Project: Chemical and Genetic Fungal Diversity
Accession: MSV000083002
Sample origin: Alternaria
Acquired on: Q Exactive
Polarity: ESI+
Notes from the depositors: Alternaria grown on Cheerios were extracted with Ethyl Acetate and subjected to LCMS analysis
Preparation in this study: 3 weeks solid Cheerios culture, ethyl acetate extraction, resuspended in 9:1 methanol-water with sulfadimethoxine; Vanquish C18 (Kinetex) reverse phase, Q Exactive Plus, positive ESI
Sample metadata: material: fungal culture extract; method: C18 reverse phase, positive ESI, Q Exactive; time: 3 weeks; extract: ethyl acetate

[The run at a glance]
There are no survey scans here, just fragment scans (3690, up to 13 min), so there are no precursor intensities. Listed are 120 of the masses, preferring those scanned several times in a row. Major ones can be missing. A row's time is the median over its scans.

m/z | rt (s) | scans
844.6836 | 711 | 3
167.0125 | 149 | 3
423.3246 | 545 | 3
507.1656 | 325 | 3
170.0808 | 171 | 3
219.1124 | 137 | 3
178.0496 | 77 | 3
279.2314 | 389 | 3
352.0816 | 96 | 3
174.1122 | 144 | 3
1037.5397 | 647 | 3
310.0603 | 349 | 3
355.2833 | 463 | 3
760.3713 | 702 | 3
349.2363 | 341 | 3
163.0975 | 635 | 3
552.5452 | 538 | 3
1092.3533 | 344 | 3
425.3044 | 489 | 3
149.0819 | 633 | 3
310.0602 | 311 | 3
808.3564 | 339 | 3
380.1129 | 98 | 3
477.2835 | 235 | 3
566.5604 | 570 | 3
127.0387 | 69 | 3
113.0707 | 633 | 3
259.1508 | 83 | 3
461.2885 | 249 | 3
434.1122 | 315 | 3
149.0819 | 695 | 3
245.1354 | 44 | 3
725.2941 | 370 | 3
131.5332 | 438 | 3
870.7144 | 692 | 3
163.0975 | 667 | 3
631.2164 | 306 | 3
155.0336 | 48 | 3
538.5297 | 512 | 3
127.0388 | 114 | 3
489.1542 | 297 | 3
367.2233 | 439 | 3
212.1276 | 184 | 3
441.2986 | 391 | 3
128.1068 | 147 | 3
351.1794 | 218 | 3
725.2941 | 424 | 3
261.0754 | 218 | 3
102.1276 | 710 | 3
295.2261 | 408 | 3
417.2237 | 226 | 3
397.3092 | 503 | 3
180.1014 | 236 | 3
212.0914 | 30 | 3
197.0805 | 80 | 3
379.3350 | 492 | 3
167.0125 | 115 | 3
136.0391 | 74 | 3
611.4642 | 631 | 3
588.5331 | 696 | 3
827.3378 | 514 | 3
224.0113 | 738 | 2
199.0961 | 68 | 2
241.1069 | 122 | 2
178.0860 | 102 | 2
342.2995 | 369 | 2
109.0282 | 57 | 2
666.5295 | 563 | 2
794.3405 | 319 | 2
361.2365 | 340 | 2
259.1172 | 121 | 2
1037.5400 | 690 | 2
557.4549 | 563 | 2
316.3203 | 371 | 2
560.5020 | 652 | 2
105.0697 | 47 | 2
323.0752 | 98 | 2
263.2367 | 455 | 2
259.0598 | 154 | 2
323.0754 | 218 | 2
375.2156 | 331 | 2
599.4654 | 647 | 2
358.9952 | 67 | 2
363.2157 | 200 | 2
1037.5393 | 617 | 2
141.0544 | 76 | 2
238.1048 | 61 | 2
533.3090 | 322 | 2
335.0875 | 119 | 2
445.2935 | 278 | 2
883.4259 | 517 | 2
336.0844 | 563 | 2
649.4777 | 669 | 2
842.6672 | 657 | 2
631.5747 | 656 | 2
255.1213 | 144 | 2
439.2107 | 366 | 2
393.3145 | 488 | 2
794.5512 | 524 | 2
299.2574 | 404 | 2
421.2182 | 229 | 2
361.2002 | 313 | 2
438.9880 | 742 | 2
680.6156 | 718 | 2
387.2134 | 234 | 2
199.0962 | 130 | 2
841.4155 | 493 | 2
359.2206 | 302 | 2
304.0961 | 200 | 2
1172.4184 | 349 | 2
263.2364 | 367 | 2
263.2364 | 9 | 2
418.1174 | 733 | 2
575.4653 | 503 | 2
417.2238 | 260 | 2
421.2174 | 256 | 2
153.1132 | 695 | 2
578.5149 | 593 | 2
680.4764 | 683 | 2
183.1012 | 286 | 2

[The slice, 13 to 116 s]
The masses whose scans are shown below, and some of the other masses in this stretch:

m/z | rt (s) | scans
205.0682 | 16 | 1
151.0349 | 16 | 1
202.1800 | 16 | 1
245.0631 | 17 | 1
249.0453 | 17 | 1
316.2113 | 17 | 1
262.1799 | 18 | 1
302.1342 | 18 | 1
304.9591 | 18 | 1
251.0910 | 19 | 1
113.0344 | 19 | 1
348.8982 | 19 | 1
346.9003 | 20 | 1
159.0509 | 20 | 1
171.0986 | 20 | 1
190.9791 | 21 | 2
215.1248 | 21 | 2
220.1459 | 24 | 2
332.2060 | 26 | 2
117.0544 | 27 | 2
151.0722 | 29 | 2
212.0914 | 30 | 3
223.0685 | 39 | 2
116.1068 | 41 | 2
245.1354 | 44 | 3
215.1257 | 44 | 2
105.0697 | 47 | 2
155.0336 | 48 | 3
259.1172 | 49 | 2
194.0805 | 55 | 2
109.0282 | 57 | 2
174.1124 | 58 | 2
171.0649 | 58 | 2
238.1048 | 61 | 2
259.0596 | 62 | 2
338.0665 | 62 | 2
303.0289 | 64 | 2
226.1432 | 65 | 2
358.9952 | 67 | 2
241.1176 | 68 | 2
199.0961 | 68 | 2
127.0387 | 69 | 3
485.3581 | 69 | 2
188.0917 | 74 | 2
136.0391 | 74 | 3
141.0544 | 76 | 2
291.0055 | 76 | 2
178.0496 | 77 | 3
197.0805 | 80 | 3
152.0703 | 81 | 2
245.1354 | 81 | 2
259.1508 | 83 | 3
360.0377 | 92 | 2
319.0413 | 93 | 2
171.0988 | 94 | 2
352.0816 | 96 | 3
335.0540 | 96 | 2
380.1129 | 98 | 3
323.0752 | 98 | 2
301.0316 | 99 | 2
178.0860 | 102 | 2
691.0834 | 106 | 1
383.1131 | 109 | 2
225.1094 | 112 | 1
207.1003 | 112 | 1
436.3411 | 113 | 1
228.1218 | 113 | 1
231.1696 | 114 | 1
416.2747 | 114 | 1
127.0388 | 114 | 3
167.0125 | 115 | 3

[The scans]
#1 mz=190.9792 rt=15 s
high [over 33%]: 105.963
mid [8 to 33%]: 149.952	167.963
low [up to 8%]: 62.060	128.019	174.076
Reads as inorganic or metal-containing ion. Estimated probability 0.80.

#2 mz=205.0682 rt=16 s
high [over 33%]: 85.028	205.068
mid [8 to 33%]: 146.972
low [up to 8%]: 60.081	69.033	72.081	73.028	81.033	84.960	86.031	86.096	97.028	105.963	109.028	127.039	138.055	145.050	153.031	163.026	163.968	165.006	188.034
Fragments with one fitting formula: 138.055 C7H8NO2+, 81.033 C5H5O+, 69.033 C4H5O+.

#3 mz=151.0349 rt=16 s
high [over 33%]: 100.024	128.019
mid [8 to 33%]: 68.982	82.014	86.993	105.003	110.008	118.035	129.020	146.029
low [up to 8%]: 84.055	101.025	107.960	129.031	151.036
Reads as magnesium adduct ion (MgC5H7N2O2+). Estimated probability 0.79.

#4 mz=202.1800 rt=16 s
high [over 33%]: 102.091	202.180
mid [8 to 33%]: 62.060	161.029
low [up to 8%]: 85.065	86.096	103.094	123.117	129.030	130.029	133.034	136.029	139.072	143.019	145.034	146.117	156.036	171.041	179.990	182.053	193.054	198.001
Ion formula C11H24NO2+; adduct and structure open. This scan alone may not settle the call. Estimated probability 0.94.
Possible structures for C11H23NO2 [M+H]+ (probability): 4-Hydroxy-1-(2-hydroxyethyl)-2,2,6,6-tetramethylpiperidine, CC1(C)CC(O)CC(C)(C)N1CCO (0.29); none of these (0.71)

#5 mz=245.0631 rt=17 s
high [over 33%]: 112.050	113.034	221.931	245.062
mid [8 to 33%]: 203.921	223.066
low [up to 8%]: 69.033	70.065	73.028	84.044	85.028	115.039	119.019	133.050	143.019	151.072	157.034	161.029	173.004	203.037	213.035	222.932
Fragments with one fitting formula: 113.034 C4H5N2O2+, 112.050 C4H6N3O+, 85.028 C4H5O2+, 73.028 C3H5O2+, 70.065 C4H8N+.

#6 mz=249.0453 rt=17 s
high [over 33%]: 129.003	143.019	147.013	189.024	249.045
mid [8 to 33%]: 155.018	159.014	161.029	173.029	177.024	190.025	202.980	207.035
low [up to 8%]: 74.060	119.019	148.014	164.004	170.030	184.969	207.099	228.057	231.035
Mass differences fit C2H2O to 207.035, C2H4O2 to 189.024.

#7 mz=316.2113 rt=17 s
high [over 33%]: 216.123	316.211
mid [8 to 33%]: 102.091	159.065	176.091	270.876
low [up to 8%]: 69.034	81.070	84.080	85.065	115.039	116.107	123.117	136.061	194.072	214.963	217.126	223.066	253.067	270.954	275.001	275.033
Assigned ions: 216.123 C10H18NO4+, 176.091 C7H14NO4+. Tentatively COC(=O)CCC(=O)OCCN1C(C)(C)CC(O)CC1(C)C (C16H29NO5, [M+H]+). Estimated probability 0.61.
Possible structures for C16H29NO5 [M+H]+ (probability): COC(=O)CCC(=O)OCCN1C(C)(C)CC(O)CC1(C)C (0.61); C=C(CC(=O)OC)OOCCN1C(C)(C)CC(O)CC1(C)C (0.06); COC(=O)CCC(=O)OCCN1C(C)(C)CCC(O)C1(C)C (0.03); none of these (0.30)

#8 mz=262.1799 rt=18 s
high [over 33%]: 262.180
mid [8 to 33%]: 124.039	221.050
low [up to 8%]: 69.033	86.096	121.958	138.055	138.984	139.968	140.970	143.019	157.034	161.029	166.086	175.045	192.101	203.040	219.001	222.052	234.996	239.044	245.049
Ion formula C16H24NO2+; adduct and structure open. This scan alone may not settle the call.

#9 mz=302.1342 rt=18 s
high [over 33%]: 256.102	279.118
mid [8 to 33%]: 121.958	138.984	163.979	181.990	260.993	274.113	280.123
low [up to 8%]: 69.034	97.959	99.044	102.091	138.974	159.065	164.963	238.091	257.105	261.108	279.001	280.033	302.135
Fragments with one fitting formula: 159.065 C7H11O4+, 102.091 C5H12NO+.

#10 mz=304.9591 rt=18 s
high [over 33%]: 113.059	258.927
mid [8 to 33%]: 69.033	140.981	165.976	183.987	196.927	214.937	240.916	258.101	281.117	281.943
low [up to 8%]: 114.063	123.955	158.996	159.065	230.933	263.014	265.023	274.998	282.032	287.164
Fragments with one fitting formula: 69.033 C4H5O+.

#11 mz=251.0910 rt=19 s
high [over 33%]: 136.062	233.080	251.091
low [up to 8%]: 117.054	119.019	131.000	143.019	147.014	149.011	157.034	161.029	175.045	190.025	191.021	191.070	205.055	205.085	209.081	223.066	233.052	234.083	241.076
Ion formula C13H15O5+; adduct and structure open. This scan alone may not settle the call.

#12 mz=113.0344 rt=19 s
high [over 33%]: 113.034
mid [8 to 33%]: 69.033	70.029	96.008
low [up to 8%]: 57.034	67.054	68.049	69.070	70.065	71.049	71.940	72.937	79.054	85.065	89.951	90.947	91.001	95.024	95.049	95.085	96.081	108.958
Ion formula C4H5N2O2+; adduct and structure open. This scan alone may not settle the call.

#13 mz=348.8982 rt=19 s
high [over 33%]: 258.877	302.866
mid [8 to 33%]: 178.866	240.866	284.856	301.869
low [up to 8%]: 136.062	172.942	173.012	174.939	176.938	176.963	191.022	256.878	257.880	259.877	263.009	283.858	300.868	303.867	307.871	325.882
Reads as inorganic or metal-containing ion. Estimated probability 0.80.

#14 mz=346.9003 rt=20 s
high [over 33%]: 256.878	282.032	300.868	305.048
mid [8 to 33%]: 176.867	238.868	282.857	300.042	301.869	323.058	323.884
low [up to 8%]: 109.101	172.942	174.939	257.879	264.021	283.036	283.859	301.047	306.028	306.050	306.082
Reads as inorganic or metal-containing ion. This scan alone may not settle the call. Estimated probability 0.71.

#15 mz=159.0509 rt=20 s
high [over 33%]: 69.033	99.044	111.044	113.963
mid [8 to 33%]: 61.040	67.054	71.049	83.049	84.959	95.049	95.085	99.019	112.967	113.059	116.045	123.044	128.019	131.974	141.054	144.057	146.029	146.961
Assigned product ions: 116.045 C3H6N3O2+, 99.019 C3H3N2O2+. Likely formula C4H6N4O3 ([M+H]+, ion C4H7N4O3+).

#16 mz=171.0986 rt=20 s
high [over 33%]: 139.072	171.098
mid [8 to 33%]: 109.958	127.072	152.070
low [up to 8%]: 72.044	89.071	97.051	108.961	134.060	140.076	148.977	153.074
Likely 2-N-(methoxymethyl)-1,3,5-triazine-2,4,6-triamine, COCNc1nc(N)nc(N)n1 (C5H10N6O, [M+H]+). Estimated probability 0.73. Likely class: Triazines.
Possible structures for C5H10N6O [M+H]+ (probability): 2-N-(methoxymethyl)-1,3,5-triazine-2,4,6-triamine, COCNc1nc(N)nc(N)n1 (0.73); none of these (0.27)

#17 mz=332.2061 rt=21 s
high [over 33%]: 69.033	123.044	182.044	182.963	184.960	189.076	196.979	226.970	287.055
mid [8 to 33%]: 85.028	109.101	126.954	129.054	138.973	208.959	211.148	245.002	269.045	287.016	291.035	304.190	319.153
Best ion formula, uncertain: C16H30NO6+. This scan alone may not settle the call.

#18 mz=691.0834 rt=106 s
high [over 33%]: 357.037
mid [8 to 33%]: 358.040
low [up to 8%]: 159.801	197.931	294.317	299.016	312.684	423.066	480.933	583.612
Tentatively CC(=O)Nc1ccc(C(O)C(CO)NC(=O)C(Cl)Cl)cc1 (C13H16Cl2N2O4, [2M+Na]+). Estimated probability 0.56. Likely class: Benzene and substituted derivatives. This ion alone may not settle the call.

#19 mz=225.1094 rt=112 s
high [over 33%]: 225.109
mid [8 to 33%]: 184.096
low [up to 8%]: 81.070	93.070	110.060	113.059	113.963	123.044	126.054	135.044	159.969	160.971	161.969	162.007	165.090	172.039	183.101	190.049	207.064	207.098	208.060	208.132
Best ion formula, uncertain: C10H18NaO4+. This scan alone may not settle the call.

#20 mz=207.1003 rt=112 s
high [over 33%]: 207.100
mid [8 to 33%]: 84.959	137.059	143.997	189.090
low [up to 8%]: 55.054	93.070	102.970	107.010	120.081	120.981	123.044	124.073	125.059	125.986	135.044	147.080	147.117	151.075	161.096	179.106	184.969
Mass differences fit H2O to 189.090, CO to 179.106, CH2O2 to 161.096, C2H4O2 to 147.080. Fragments with one fitting formula: 151.075 C9H11O2+, 147.117 C11H15+, 137.059 C8H9O2+, 125.059 C7H9O2+, 93.070 C7H9+.

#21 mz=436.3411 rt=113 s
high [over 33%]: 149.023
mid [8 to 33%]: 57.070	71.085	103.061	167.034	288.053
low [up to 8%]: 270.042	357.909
Fragment formulas: 167.034 C8H7O4+, 149.023 C8H5O3+, 71.085 C5H11+, 57.070 C4H9+. Likely formula C26H42O4 ([M+NH4]+, ion C26H46NO4+). Estimated probability 0.91. Likely class: Benzene and substituted derivatives.
Possible structures for C26H42O4 [M+NH4]+ (probability): Dinonyl phthalate, CCCCCCCCCOC(=O)c1ccccc1C(=O)OCCCCCCCCC (0.11); Octyl decyl phthalate, CCCCCCCCCCOC(=O)c1ccccc1C(=O)OCCCCCCCC (0.05); 1-O-heptyl 2-O-undecyl benzene-1,2-dicarboxylate, CCCCCCCCCCCOC(=O)c1ccccc1C(=O)OCCCCCCC (0.04); bis(2-ethylheptyl) benzene-1,2-dicarboxylate, CCCCCC(CC)COC(=O)c1ccccc1C(=O)OCC(CC)CCCCC (0.03); none of these (0.77)

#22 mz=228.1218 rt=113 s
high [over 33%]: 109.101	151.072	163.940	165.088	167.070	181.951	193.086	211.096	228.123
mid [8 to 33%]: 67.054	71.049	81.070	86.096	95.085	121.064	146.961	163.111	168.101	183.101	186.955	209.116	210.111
Best ion formula, uncertain: C11H18NO4+. This scan alone may not settle the call. Estimated probability 0.60.

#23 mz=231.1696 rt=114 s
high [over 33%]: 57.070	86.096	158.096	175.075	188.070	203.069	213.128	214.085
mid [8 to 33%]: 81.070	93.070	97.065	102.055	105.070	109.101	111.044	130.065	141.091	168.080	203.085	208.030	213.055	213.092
Best ion formula, uncertain: C11H23N2O3+. This scan alone may not settle the call.

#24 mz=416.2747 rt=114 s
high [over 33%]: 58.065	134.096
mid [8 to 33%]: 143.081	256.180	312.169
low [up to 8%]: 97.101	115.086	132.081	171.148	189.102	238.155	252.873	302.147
Ranked ion formulas (unconfirmed): C20H38N3O6+, score 0.26. Fragments with one fitting formula: 143.081 C6H11N2O2+, 134.096 C9H12N+, 115.086 C5H11N2O+, 97.101 C7H13+, 58.065 C3H8N+.

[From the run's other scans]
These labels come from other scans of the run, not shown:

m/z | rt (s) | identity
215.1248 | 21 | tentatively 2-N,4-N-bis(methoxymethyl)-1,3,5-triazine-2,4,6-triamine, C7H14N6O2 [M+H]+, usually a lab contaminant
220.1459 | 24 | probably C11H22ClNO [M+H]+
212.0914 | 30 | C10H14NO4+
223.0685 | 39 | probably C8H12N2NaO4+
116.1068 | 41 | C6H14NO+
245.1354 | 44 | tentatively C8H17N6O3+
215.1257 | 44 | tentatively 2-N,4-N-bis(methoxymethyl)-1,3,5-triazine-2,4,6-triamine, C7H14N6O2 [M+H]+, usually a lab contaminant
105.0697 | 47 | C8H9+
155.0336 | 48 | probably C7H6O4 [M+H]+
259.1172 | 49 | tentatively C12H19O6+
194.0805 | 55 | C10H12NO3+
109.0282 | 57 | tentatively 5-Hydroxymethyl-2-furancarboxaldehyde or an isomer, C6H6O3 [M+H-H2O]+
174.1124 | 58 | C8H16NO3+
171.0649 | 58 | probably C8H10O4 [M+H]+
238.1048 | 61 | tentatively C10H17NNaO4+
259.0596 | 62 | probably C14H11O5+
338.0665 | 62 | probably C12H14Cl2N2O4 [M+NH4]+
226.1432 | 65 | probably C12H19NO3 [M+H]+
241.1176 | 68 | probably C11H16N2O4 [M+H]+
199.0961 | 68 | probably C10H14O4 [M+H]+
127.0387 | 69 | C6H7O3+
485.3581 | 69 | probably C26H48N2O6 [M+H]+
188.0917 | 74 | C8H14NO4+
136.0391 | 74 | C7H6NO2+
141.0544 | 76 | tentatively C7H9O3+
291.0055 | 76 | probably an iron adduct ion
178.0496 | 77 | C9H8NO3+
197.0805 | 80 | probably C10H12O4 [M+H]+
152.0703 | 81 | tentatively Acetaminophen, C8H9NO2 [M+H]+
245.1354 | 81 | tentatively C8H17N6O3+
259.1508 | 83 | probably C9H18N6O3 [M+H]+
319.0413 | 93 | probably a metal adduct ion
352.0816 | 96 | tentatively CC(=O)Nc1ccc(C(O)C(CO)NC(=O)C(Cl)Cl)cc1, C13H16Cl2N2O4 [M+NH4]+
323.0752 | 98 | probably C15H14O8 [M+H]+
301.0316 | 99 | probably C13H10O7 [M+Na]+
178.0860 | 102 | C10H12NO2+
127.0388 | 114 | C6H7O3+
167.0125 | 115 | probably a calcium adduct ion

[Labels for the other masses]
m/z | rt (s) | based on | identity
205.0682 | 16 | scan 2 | unlabelled
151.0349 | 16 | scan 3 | probably a magnesium adduct ion
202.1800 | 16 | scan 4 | probably C11H24NO2+
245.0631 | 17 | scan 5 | unlabelled
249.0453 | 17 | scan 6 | unlabelled
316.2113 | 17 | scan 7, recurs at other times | tentatively COC(=O)CCC(=O)OCCN1C(C)(C)CC(O)CC1(C)C, C16H29NO5 [M+H]+, usually a lab contaminant (perhaps background, or a peak's tail)
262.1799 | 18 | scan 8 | probably C16H24NO2+
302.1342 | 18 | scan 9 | unlabelled
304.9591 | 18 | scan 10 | unlabelled
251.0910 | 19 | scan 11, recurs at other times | probably C13H15O5+ (perhaps background, or a peak's tail)
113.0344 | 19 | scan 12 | probably C4H5N2O2+
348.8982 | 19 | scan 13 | probably an inorganic or metal-containing ion
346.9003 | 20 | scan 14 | probably an inorganic or metal-containing ion
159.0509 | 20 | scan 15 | probably C4H6N4O3 [M+H]+
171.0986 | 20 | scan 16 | likely 2-N-(methoxymethyl)-1,3,5-triazine-2,4,6-triamine, C5H10N6O [M+H]+
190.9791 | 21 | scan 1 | probably an inorganic or metal-containing ion
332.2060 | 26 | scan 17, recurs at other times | tentatively C16H30NO6+ (perhaps background, or a peak's tail)
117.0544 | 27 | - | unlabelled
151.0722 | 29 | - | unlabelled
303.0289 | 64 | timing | probably [M+H-H2O]+ of the molecule that gives 338.0665 (C12H14Cl2N2O4)
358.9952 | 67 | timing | probably [M+K]+ of the molecule that gives 338.0665 (C12H14Cl2N2O4)
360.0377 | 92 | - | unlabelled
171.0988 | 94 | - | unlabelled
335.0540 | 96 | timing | probably [M+H]+ of the molecule that gives 352.0816 (tentatively CC(=O)Nc1ccc(C(O)C(CO)NC(=O)C(Cl)Cl)cc1)
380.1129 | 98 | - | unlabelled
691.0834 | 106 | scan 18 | tentatively CC(=O)Nc1ccc(C(O)C(CO)NC(=O)C(Cl)Cl)cc1, C13H16Cl2N2O4 [2M+Na]+
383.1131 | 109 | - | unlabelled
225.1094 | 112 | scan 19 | tentatively C10H18NaO4+
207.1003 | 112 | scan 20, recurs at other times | unlabelled (perhaps background, or a peak's tail)
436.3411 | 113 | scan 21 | probably C26H42O4 [M+NH4]+
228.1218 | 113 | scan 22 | tentatively C11H18NO4+
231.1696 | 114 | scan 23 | tentatively C11H23N2O3+
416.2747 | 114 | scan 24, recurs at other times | unlabelled (perhaps background, or a peak's tail)

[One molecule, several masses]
- At 62 s, 3 masses probably come from one molecule, C12H14Cl2N2O4: 338.0665 [M+NH4]+, 358.9952 [M+K]+ and 303.0289 [M+H-H2O]+.
- At 96 s, 2 masses probably come from one molecule, tentatively CC(=O)Nc1ccc(C(O)C(CO)NC(=O)C(Cl)Cl)cc1 (C13H16Cl2N2O4): 352.0816 [M+NH4]+ and 335.0540 [M+H]+.